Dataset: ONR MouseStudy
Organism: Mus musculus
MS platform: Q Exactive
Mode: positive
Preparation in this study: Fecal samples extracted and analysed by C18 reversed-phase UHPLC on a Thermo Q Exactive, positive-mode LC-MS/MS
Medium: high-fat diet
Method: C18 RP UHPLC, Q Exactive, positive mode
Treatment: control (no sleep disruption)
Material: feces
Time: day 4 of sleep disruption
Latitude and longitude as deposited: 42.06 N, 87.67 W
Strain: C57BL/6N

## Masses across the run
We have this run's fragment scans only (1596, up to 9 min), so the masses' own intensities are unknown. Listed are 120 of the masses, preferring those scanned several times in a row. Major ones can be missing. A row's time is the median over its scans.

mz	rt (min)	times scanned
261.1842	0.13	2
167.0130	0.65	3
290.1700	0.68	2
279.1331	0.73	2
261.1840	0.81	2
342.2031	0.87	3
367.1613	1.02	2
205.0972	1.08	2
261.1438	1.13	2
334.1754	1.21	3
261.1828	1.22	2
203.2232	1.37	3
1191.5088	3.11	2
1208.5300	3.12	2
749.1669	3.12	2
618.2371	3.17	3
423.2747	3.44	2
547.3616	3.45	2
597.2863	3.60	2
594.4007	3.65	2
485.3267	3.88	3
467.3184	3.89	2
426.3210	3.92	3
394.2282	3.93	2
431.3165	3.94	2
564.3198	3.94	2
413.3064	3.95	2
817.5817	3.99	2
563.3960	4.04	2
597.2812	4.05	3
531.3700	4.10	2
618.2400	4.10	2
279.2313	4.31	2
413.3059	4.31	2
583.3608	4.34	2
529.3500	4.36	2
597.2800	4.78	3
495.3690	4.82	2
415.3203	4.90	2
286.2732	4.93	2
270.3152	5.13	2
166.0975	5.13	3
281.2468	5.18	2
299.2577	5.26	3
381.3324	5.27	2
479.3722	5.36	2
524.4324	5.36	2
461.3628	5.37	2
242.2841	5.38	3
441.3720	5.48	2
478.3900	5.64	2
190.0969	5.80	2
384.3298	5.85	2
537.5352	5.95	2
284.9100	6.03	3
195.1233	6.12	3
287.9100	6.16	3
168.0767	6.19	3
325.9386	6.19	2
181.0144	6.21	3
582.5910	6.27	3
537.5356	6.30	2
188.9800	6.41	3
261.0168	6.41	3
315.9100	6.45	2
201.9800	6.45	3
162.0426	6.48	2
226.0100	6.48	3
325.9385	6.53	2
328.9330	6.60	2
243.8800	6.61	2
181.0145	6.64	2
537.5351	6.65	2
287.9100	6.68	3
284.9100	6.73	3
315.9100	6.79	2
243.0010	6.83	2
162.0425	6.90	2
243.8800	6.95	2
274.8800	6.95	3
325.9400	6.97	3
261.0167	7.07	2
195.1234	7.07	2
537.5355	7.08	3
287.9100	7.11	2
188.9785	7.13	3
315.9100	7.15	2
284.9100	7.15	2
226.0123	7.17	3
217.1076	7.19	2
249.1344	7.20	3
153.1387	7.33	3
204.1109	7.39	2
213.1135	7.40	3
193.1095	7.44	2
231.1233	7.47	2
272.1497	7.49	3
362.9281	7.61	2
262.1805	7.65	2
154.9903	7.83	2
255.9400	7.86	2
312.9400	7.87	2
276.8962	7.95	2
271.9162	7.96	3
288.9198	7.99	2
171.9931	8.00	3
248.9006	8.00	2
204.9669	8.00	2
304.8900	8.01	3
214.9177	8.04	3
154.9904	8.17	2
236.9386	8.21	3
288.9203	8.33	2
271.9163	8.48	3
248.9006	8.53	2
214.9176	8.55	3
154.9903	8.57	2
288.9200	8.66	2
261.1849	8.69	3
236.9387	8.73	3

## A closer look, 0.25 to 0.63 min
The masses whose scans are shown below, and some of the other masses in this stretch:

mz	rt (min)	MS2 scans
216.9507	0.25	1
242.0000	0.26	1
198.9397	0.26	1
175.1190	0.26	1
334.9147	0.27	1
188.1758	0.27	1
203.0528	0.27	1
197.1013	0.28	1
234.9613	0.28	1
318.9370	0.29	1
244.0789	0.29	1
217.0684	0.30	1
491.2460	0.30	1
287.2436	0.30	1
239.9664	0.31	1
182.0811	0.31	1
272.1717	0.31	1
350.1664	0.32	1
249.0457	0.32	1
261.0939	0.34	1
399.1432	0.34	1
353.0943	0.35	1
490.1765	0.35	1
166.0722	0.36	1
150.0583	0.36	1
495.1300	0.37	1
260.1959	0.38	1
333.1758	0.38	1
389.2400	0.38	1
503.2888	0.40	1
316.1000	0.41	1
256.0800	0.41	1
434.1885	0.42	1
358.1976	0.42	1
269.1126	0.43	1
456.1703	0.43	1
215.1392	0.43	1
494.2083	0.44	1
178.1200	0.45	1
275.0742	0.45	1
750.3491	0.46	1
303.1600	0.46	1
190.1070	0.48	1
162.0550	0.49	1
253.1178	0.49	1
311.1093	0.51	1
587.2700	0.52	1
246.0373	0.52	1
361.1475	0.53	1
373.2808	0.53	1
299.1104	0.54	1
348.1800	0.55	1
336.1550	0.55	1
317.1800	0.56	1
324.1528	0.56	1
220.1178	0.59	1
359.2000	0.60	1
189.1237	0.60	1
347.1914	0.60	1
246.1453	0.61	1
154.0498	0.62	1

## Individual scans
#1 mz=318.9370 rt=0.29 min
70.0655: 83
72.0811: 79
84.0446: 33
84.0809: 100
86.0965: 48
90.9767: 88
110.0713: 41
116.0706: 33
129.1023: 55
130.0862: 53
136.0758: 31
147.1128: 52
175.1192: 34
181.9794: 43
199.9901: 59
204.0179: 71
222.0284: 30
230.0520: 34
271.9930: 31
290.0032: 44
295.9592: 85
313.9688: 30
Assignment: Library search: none. No formula scored well. Small ions: 116.0706 C5H10NO2+, 86.0965 C5H12N+, 84.0809 C5H10N+, 84.0446 C4H6NO+, 72.0811 C4H10N+, 70.0655 C4H8N+.

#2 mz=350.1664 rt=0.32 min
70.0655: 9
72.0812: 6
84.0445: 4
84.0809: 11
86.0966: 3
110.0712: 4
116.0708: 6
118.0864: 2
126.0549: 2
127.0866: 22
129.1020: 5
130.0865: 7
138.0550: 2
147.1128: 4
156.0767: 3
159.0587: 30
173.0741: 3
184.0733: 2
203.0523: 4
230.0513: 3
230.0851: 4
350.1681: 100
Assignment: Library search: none. No formula scored well. Small ions: 118.0864 C5H12NO2+, 116.0708 C5H10NO2+, 86.0966 C5H12N+, 84.0809 C5H10N+, 84.0445 C4H6NO+, 72.0812 C4H10N+, 70.0655 C4H8N+.

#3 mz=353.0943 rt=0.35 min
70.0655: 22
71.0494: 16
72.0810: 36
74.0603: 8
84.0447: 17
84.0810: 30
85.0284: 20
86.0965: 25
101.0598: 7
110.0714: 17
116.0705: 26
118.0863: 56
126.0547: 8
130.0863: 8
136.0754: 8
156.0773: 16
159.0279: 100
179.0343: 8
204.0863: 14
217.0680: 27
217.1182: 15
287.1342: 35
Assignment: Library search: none. No formula scored well. Small ions: 118.0863 C5H12NO2+, 116.0705 C5H10NO2+, 86.0965 C5H12N+, 85.0284 C4H5O2+, 84.0810 C5H10N+, 84.0447 C4H6NO+, 74.0603 C3H8NO+, 72.0810 C4H10N+, 70.0655 C4H8N+.

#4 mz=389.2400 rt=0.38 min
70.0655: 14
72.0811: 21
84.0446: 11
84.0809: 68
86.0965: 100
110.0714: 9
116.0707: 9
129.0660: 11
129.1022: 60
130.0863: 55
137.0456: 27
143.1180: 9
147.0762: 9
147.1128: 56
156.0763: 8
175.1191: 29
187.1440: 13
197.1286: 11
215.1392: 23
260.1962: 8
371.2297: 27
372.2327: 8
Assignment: Tentatively glutamylleucyllysine, CC(C)CC(NC(=O)C(N)CCC(=O)O)C(=O)NC(CCCCN)C(=O)O or a related isomer (C17H32N4O6, [M+H]+). (p = 0.52). Class: Polypeptides.
Structure candidates for C17H32N4O6 [M+H]+, most likely first: glutamylleucyllysine, CC(C)CC(NC(=O)C(N)CCC(=O)O)C(=O)NC(CCCCN)C(=O)O (0.21) | leucylglutamyllysine, CC(C)CC(N)C(=O)NC(CCC(=O)O)C(=O)NC(CCCCN)C(=O)O (0.09) | glutamylisoleucyllysine, CCC(C)C(NC(=O)C(N)CCC(=O)O)C(=O)NC(CCCCN)C(=O)O (0.06) | IEK, CCC(C)C(N)C(=O)NC(CCC(=O)O)C(=O)NC(CCCCN)C(=O)O (0.04) | other (0.60)
Peaks: m/z 371.2297 C17H31N4O5+ (H2O lost) | m/z 260.1962 C12H26N3O3+ | m/z 215.1392 C10H19N2O3+ | m/z 197.1286 C10H17N2O2+ | m/z 187.1440 C9H19N2O2+ | m/z 175.1191 C6H15N4O2+ | m/z 156.0763 C6H10N3O2+ | m/z 147.1128 C6H15N2O2+ | m/z 147.0762 C5H11N2O3+ | m/z 143.1180 C7H15N2O+ | m/z 130.0863 C6H12NO2+ | m/z 129.1022 C6H13N2O+ | m/z 129.0660 C5H9N2O2+ | m/z 116.0707 C5H10NO2+ | m/z 110.0714 C5H8N3+ | m/z 86.0965 C5H12N+ | m/z 84.0809 C5H10N+ | m/z 84.0446 C4H6NO+ | m/z 72.0811 C4H10N+ | m/z 70.0655 C4H8N+

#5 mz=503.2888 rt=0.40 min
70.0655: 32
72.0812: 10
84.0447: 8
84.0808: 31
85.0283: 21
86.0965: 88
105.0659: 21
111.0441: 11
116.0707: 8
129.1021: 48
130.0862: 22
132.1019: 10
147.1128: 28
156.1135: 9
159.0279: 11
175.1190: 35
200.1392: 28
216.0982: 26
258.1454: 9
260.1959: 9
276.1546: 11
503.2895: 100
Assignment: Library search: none. No formula scored well. Small ions: 116.0707 C5H10NO2+, 86.0965 C5H12N+, 85.0283 C4H5O2+, 84.0808 C5H10N+, 84.0447 C4H6NO+, 72.0812 C4H10N+, 70.0655 C4H8N+.

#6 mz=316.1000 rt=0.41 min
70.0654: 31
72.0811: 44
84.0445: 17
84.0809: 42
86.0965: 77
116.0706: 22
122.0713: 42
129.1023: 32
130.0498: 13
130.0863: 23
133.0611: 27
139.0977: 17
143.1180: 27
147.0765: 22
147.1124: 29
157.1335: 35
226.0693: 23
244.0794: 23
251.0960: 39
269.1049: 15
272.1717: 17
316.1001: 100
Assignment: Tentatively N-Acetylmuramic Acid, CC(=O)NC1C(O)OC(CO)C(O)C1OC(C)C(=O)O (C11H19NO8, [M+Na]+). (p = 0.57). Class: Organooxygen compounds. This ion alone may not settle the call.
Peaks: m/z 316.1001 C11H19NNaO8+ precursor | m/z 244.0794 C8H15NNaO6+ (C3H4O2 lost) | m/z 226.0693 C8H13NNaO5+ (C3H6O3 lost) | m/z 130.0863 C6H12NO2+ | m/z 130.0498 C5H8NO3+ | m/z 116.0706 C5H10NO2+ | m/z 86.0965 C5H12N+ | m/z 84.0809 C5H10N+ | m/z 84.0445 C4H6NO+ | m/z 72.0811 C4H10N+ | m/z 70.0654 C4H8N+

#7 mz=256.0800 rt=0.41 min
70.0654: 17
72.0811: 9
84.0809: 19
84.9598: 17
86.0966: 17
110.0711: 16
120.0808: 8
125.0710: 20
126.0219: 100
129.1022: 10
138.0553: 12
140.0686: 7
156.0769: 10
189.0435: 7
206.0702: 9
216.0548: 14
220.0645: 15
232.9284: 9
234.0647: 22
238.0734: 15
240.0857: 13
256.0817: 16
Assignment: Ion formula probably C11H14NO6+. A better scan would help confirm this. Some main peaks are unassigned, so the spectrum may be mixed.

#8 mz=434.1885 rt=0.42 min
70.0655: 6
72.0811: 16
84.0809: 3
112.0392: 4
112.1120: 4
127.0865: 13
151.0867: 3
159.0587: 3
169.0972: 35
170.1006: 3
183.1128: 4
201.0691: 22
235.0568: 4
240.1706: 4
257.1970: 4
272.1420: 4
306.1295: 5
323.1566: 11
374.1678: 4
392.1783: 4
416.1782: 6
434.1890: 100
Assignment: C17H32N5O4S2+; most likely C17H31N5O4S2 as [M+H]+. No structure assigned. (p = 0.87).
Peaks: m/z 434.1890 C17H32N5O4S2+ precursor | m/z 416.1782 C17H30N5O3S2+ (H2O lost) | m/z 392.1783 C15H30N5O3S2+ (C2H2O lost) | m/z 374.1678 C15H28N5O2S2+ (C2H4O2 lost) | m/z 323.1566 C12H27N4O2S2+ | m/z 272.1420 C12H22N3O2S+ | m/z 257.1970 C12H25N4O2+ | m/z 240.1706 C12H22N3O2+ | m/z 183.1128 C9H15N2O2+ | m/z 169.0972 C8H13N2O2+ | m/z 159.0587 C6H11N2OS+ | m/z 151.0867 C8H11N2O+ | m/z 127.0865 C6H11N2O+ | m/z 112.1120 C7H14N+ | m/z 112.0392 C5H6NO2+ | m/z 84.0809 C5H10N+ | m/z 72.0811 C4H10N+ | m/z 70.0655 C4H8N+

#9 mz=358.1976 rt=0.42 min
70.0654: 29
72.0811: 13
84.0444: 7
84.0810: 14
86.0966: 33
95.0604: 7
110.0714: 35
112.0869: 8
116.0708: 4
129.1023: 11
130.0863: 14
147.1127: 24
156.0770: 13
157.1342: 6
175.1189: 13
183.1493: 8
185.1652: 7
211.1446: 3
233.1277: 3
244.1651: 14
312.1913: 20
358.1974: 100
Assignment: C16H28N3O6+; most likely C16H27N3O6 as [M+H]+. No structure assigned. (p = 0.86).
Peaks: m/z 358.1974 C16H28N3O6+ precursor | m/z 312.1913 C15H26N3O4+ (CH2O2 lost) | m/z 244.1651 C11H22N3O3+ | m/z 233.1277 C13H17N2O2+ | m/z 211.1446 C11H19N2O2+ | m/z 185.1652 C10H21N2O+ | m/z 183.1493 C10H19N2O+ | m/z 157.1342 C8H17N2O+ | m/z 156.0770 C6H10N3O2+ | m/z 147.1127 C6H15N2O2+ | m/z 130.0863 C6H12NO2+ | m/z 129.1023 C6H13N2O+ | m/z 116.0708 C5H10NO2+ | m/z 112.0869 C5H10N3+ | m/z 110.0714 C5H8N3+ | m/z 95.0604 C5H7N2+ | m/z 86.0966 C5H12N+ | m/z 84.0810 C5H10N+ | m/z 84.0444 C4H6NO+ | m/z 72.0811 C4H10N+ | m/z 70.0654 C4H8N+

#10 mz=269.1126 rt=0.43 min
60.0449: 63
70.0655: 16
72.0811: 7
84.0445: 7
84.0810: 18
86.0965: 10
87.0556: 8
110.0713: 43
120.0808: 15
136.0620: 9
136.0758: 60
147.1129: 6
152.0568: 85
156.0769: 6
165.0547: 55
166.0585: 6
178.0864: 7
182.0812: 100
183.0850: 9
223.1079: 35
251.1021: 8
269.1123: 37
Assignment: Tentatively Ser-Tyr, NC(CO)C(=O)NC(Cc1ccc(O)cc1)C(=O)O or a related isomer (C12H16N2O5, [M+H]+). (p = 0.67). Class: Carboxylic acids and derivatives.
Peaks: m/z 269.1123 C12H17N2O5+ precursor | m/z 251.1021 C12H15N2O4+ (H2O lost) | m/z 223.1079 C11H15N2O3+ (CH2O2 lost) | m/z 182.0812 C9H12NO3+ (C3H5NO2 lost) | m/z 178.0864 C10H12NO2+ (C2H5NO3 lost) | m/z 165.0547 C9H9O3+ | m/z 136.0758 C8H10NO+ | m/z 120.0808 C8H10N+ | m/z 87.0556 C3H7N2O+ | m/z 86.0965 C5H12N+ | m/z 84.0810 C5H10N+ | m/z 84.0445 C4H6NO+ | m/z 72.0811 C4H10N+ | m/z 70.0655 C4H8N+ | m/z 60.0449 C2H6NO+

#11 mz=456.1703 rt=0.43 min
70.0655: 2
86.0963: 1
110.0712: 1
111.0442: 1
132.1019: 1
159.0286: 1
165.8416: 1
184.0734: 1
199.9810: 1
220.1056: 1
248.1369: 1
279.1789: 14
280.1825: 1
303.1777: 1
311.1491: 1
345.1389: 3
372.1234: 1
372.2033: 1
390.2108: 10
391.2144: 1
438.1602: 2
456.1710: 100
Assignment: Appears at about the same time as scan 8, and the two masses fit one molecule, C17H31N5O4S2, as [M+H]+ there and [M+Na]+ here. So this ion is probably C17H31N5NaO4S2+.
Peaks: m/z 456.1710 C17H31N5NaO4S2+ precursor | m/z 438.1602 C17H29N5NaO3S2+ (H2O lost) | m/z 390.2108 C17H29N5NaO4+ (H2S2 lost) | m/z 345.1389 C12H26N4NaO2S2+ | m/z 303.1777 C14H24N4NaO2+ | m/z 279.1789 C12H24N4NaO2+ | m/z 111.0442 C6H7O2+ | m/z 110.0712 C5H8N3+ | m/z 86.0963 C5H12N+ | m/z 70.0655 C4H8N+

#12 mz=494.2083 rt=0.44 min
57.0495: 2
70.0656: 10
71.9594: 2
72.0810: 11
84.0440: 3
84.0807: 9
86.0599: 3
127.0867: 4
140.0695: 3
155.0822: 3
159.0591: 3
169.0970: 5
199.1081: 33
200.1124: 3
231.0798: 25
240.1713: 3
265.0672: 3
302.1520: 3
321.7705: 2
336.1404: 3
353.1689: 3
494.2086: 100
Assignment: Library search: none. No formula scored well. Small ions: 86.0599 C4H8NO+, 84.0807 C5H10N+, 84.0440 C4H6NO+, 72.0810 C4H10N+, 70.0656 C4H8N+.

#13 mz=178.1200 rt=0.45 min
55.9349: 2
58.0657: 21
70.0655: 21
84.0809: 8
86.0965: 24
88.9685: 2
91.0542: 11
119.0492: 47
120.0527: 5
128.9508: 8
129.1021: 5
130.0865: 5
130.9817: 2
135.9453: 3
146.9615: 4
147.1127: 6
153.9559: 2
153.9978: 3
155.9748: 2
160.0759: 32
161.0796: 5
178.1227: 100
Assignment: C11H16NO+; most likely C11H15NO as [M+H]+. No structure assigned. (p = 0.88).
Peaks: m/z 178.1227 C11H16NO+ precursor | m/z 119.0492 C8H7O+ (C3H9N lost) | m/z 91.0542 C7H7+ (C4H9NO lost) | m/z 86.0965 C5H12N+ (C6H4O lost) | m/z 84.0809 C5H10N+ (C6H6O lost) | m/z 70.0655 C4H8N+ | m/z 58.0657 C3H8N+

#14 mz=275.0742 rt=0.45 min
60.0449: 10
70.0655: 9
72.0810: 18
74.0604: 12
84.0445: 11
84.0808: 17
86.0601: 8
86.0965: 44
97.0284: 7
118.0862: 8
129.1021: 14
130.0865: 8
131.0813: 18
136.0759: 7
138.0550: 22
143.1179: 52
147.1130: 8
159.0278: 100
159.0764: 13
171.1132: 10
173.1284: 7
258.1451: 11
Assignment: Likely Deoxyinosine, O=c1[nH]cnc2c1ncn2C1CC(O)C(CO)O1 (C10H12N4O4, [M+Na]+). (p = 0.71). Class: Purine nucleosides.
Structure candidates for C10H12N4O4 [M+Na]+, most likely first: Deoxyinosine, O=c1[nH]cnc2c1ncn2C1CC(O)C(CO)O1 (0.71) | other (0.29)
Peaks: m/z 159.0764 C6H11N2O3+ | m/z 159.0278 C5H4N4NaO+ | m/z 138.0550 C7H8NO2+ | m/z 136.0759 C8H10NO+ | m/z 97.0284 C5H5O2+ | m/z 86.0601 C4H8NO+ | m/z 84.0808 C5H10N+ | m/z 84.0445 C4H6NO+ | m/z 74.0604 C3H8NO+ | m/z 72.0810 C4H10N+ | m/z 70.0655 C4H8N+ | m/z 60.0449 C2H6NO+

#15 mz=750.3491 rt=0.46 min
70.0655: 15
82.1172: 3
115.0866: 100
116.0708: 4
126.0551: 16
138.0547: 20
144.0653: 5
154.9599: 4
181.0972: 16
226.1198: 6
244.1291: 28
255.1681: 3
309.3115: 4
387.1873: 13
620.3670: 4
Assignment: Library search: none. No formula scored well. Small ions: 144.0653 C6H10NO3+, 115.0866 C5H11N2O+, 70.0655 C4H8N+.

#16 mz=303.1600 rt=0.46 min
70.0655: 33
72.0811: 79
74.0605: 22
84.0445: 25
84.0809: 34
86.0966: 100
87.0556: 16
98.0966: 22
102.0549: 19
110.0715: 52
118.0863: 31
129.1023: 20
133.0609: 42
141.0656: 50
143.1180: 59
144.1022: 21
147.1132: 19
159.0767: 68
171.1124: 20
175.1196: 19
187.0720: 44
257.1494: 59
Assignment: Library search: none. No formula scored well. Small ions: 141.0656 C6H9N2O2+, 118.0863 C5H12NO2+, 102.0549 C4H8NO2+, 98.0966 C6H12N+, 87.0556 C3H7N2O+, 86.0966 C5H12N+, 84.0809 C5H10N+, 84.0445 C4H6NO+, 74.0605 C3H8NO+, 72.0811 C4H10N+, 70.0655 C4H8N+.

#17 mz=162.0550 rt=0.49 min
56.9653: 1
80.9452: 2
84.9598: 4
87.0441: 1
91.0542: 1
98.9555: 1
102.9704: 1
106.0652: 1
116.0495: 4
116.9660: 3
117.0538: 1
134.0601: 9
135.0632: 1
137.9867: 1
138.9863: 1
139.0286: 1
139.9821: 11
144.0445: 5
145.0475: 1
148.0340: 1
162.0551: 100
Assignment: C9H8NO2+; most likely C9H7NO2 as [M+H]+. No structure assigned.

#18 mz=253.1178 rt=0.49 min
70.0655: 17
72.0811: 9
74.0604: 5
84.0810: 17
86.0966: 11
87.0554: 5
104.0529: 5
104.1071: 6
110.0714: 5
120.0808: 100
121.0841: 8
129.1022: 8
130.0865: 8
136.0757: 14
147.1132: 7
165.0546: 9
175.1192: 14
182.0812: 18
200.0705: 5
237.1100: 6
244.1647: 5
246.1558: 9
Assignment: Tentatively H-Phe-Ser-OH, NC(Cc1ccccc1)C(=O)NC(CO)C(=O)O or a related isomer (C12H16N2O4, [M+H]+). (p = 0.52).
Structure candidates for C12H16N2O4 [M+H]+, most likely first: H-Phe-Ser-OH, NC(Cc1ccccc1)C(=O)NC(CO)C(=O)O (0.40) | CC(N)C(=O)NC(Cc1ccc(O)cc1)C(=O)O (0.07) | other (0.53)
Peaks: m/z 200.0705 C12H10NO2+ (2 H2O + NH3 lost) | m/z 182.0812 C9H12NO3+ (C3H5NO lost) | m/z 165.0546 C9H9O3+ (C3H8N2O lost) | m/z 136.0757 C8H10NO+ | m/z 130.0865 C6H12NO2+ | m/z 129.1022 C6H13N2O+ | m/z 120.0808 C8H10N+ | m/z 87.0554 C3H7N2O+ | m/z 86.0966 C5H12N+ | m/z 84.0810 C5H10N+ | m/z 74.0604 C3H8NO+ | m/z 72.0811 C4H10N+ | m/z 70.0655 C4H8N+

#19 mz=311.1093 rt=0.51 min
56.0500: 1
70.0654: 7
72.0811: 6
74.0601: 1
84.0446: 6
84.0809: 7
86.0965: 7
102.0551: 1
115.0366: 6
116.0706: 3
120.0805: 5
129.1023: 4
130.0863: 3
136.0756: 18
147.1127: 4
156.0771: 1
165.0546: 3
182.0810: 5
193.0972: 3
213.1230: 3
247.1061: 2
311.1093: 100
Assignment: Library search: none. Candidate ion formulas, none certain: C11H15N6O5+ 0.30. Small ions: 147.1127 C6H15N2O2+, 120.0805 C8H10N+, 116.0706 C5H10NO2+, 102.0551 C4H8NO2+, 86.0965 C5H12N+, 84.0809 C5H10N+, 84.0446 C4H6NO+, 74.0601 C3H8NO+, 72.0811 C4H10N+, 70.0654 C4H8N+, 56.0500 C3H6N+.

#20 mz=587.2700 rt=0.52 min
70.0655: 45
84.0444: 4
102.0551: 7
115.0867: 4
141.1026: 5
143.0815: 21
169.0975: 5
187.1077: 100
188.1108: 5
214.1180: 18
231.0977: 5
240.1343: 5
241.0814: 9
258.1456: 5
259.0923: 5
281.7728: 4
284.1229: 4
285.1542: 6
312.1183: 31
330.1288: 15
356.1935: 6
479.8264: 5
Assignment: C24H39N6O11+; most likely C24H38N6O11 as [M+H]+. No structure assigned. (p = 0.79). Class: Polypeptides. A better scan would help confirm this.
Structure candidates for C24H38N6O11 [M+H]+, most likely first: CC(NC(=O)C1CCCN1C(=O)C(C)NC(=O)C(C)NC(=O)C(CCC(=O)O)NC(=O)C(N)CCC(=O)O)C(=O)O (in silico) (0.14) | other (0.86)
Peaks: m/z 330.1288 C13H20N3O7+ | m/z 312.1183 C13H18N3O6+ | m/z 258.1456 C11H20N3O4+ | m/z 241.0814 C10H13N2O5+ | m/z 240.1343 C11H18N3O3+ | m/z 214.1180 C9H16N3O3+ | m/z 187.1077 C8H15N2O3+ | m/z 169.0975 C8H13N2O2+ | m/z 143.0815 C6H11N2O2+ | m/z 141.1026 C7H13N2O+ | m/z 115.0867 C5H11N2O+ | m/z 102.0551 C4H8NO2+ | m/z 84.0444 C4H6NO+ | m/z 70.0655 C4H8N+

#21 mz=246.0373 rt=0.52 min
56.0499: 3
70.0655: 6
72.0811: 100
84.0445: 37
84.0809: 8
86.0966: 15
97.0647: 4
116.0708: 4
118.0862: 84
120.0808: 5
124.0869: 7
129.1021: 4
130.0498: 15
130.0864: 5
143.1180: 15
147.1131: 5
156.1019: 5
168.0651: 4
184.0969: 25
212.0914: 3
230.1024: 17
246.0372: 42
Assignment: Composition C10H9NNaO5+; not identified further. This ion alone may not settle the call. Some main peaks are unassigned, so the spectrum may be mixed.

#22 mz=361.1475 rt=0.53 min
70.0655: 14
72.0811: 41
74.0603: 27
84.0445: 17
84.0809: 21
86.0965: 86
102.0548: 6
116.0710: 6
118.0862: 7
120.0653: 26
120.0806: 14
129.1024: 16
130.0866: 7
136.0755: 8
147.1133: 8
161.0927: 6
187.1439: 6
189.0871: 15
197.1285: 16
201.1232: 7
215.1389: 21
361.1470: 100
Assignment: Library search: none. No formula scored well. Small ions: 120.0806 C8H10N+, 120.0653 C4H10NO3+, 118.0862 C5H12NO2+, 116.0710 C5H10NO2+, 102.0548 C4H8NO2+, 86.0965 C5H12N+, 84.0809 C5H10N+, 84.0445 C4H6NO+, 74.0603 C3H8NO+, 72.0811 C4H10N+, 70.0655 C4H8N+.

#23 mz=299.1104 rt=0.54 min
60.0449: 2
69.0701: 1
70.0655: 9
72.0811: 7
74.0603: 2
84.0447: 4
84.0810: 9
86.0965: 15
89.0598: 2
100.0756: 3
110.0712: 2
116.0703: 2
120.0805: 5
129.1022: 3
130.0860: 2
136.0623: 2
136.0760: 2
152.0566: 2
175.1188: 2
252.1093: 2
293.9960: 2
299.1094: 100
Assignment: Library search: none. No formula scored well. Small ions: 120.0805 C8H10N+, 116.0703 C5H10NO2+, 89.0598 C4H9O2+, 86.0965 C5H12N+, 84.0810 C5H10N+, 84.0447 C4H6NO+, 74.0603 C3H8NO+, 72.0811 C4H10N+, 70.0655 C4H8N+, 69.0701 C5H9+, 60.0449 C2H6NO+.

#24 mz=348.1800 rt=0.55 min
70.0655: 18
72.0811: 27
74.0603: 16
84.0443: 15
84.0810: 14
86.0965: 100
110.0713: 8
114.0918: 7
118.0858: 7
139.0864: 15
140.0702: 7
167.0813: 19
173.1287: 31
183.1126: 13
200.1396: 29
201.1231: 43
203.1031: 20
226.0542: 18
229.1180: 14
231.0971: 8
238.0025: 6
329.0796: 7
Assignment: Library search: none. No formula scored well. Small ions: 118.0858 C5H12NO2+, 86.0965 C5H12N+, 84.0810 C5H10N+, 84.0443 C4H6NO+, 74.0603 C3H8NO+, 72.0811 C4H10N+, 70.0655 C4H8N+.

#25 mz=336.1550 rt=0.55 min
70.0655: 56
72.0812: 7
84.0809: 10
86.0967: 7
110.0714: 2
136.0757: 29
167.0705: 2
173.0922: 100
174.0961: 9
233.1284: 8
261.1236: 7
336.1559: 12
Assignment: Likely Tyr-Pro-Gly, NC(Cc1ccc(O)cc1)C(=O)N1CCCC1C(=O)NCC(=O)O or a close isomer (C16H21N3O5, [M+H]+). (p = 0.71). Class: Carboxylic acids and derivatives.
Peaks: m/z 336.1559 C16H22N3O5+ precursor | m/z 261.1236 C14H17N2O3+ (C2H5NO2 lost) | m/z 233.1284 C13H17N2O2+ | m/z 173.0922 C7H13N2O3+ | m/z 136.0757 C8H10NO+ | m/z 86.0967 C5H12N+ | m/z 84.0809 C5H10N+ | m/z 72.0812 C4H10N+ | m/z 70.0655 C4H8N+

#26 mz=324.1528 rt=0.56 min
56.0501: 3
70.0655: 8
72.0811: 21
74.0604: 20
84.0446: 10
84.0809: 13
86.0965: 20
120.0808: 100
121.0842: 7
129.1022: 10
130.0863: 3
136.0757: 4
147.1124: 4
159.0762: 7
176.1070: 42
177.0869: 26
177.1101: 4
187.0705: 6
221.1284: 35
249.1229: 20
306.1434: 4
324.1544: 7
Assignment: Ion formula probably C15H22N3O5+. A better scan would help confirm this. (p = 0.68).
Structure candidates for C15H21N3O5 [M+H]+, most likely first: Phe-Thr-Gly, CC(O)C(NC(=O)C(N)Cc1ccccc1)C(=O)NCC(=O)O (0.34) | other (0.66)
Peaks: m/z 324.1544 C15H22N3O5+ precursor | m/z 249.1229 C13H17N2O3+ (C2H5NO2 lost) | m/z 221.1284 C12H17N2O2+ | m/z 187.0705 C7H11N2O4+ | m/z 177.0869 C6H13N2O4+ | m/z 176.1070 C11H14NO+ | m/z 159.0762 C6H11N2O3+ | m/z 129.1022 C6H13N2O+ | m/z 120.0808 C8H10N+ | m/z 86.0965 C5H12N+ | m/z 84.0809 C5H10N+ | m/z 84.0446 C4H6NO+ | m/z 74.0604 C3H8NO+ | m/z 72.0811 C4H10N+ | m/z 70.0655 C4H8N+

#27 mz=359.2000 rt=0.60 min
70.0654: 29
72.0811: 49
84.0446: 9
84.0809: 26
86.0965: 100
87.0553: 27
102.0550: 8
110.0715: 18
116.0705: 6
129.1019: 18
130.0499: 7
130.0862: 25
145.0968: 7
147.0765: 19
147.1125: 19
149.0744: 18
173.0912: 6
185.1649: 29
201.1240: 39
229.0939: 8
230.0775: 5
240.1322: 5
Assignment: Ion formula probably C17H31N2O4S+. (p = 0.50).
Peaks: m/z 201.1240 C9H17N2O3+ | m/z 185.1649 C10H21N2O+ | m/z 173.0912 C7H13N2O3+ | m/z 149.0744 C5H13N2OS+ | m/z 147.1125 C6H15N2O2+ | m/z 147.0765 C5H11N2O3+ | m/z 145.0968 C6H13N2O2+ | m/z 130.0862 C6H12NO2+ | m/z 130.0499 C5H8NO3+ | m/z 129.1019 C6H13N2O+ | m/z 116.0705 C5H10NO2+ | m/z 102.0550 C4H8NO2+ | m/z 87.0553 C3H7N2O+ | m/z 86.0965 C5H12N+ | m/z 84.0809 C5H10N+ | m/z 84.0446 C4H6NO+ | m/z 72.0811 C4H10N+ | m/z 70.0654 C4H8N+

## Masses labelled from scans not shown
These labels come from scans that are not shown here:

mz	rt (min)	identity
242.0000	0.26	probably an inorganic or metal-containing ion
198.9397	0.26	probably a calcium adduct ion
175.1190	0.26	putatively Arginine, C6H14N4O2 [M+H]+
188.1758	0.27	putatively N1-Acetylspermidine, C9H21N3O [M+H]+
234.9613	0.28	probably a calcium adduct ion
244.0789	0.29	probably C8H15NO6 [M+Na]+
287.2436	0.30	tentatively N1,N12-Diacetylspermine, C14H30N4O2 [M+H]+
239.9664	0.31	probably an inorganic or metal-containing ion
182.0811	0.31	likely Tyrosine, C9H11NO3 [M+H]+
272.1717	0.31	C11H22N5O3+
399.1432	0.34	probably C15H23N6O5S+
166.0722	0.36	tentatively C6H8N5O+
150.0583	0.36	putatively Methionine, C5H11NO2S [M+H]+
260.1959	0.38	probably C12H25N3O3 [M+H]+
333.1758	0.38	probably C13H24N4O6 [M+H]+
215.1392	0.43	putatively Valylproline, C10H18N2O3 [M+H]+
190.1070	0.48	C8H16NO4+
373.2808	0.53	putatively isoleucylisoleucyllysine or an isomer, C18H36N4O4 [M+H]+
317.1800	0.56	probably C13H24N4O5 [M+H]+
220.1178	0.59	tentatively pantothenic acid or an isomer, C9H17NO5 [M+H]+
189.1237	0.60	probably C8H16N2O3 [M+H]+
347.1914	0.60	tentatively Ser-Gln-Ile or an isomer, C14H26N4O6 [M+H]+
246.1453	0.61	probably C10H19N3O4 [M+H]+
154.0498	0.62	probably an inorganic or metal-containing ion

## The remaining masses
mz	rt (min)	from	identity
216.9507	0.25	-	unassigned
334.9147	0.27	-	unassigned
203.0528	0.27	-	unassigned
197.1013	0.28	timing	probably [M+Na]+ of the molecule that gives 175.1190 (putatively Arginine)
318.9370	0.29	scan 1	unassigned
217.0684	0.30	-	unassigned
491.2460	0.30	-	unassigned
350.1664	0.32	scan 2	unassigned
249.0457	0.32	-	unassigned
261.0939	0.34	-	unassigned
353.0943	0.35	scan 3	unassigned
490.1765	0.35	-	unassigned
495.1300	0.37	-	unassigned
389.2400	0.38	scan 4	tentatively glutamylleucyllysine or an isomer, C17H32N4O6 [M+H]+
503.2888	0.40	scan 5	unassigned
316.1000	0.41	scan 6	tentatively N-Acetylmuramic Acid, C11H19NO8 [M+Na]+
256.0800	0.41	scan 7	tentatively C11H14NO6+ (the spectrum may be mixed)
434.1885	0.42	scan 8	probably C17H31N5O4S2 [M+H]+
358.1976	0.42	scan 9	probably C16H27N3O6 [M+H]+
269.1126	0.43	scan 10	tentatively Ser-Tyr or an isomer, C12H16N2O5 [M+H]+
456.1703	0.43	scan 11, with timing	probably [M+Na]+ of the molecule that gives 434.1885 (C17H31N5O4S2)
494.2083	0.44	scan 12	unassigned
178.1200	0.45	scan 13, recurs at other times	probably C11H15NO [M+H]+ (perhaps background, or a peak's tail)
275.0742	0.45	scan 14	likely Deoxyinosine, C10H12N4O4 [M+Na]+
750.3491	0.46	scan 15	unassigned
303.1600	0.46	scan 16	unassigned
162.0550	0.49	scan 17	probably C9H7NO2 [M+H]+
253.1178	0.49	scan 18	tentatively H-Phe-Ser-OH or an isomer, C12H16N2O4 [M+H]+
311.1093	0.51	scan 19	unassigned
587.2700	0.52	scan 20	probably C24H38N6O11 [M+H]+
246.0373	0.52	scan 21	probably C10H9NNaO5+ (the spectrum may be mixed)
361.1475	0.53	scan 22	unassigned
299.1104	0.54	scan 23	unassigned
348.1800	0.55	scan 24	unassigned
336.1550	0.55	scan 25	likely Tyr-Pro-Gly or an isomer, C16H21N3O5 [M+H]+
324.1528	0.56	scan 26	tentatively C15H22N3O5+
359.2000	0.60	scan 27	tentatively C17H31N2O4S+

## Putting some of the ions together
- At 0.26 min, 2 masses probably come from one molecule, putatively Arginine (C6H14N4O2): 175.1190 [M+H]+ and 197.1013 [M+Na]+.
- At 0.42 min, 2 masses probably come from one molecule, C17H31N5O4S2: 434.1885 [M+H]+ and 456.1703 [M+Na]+.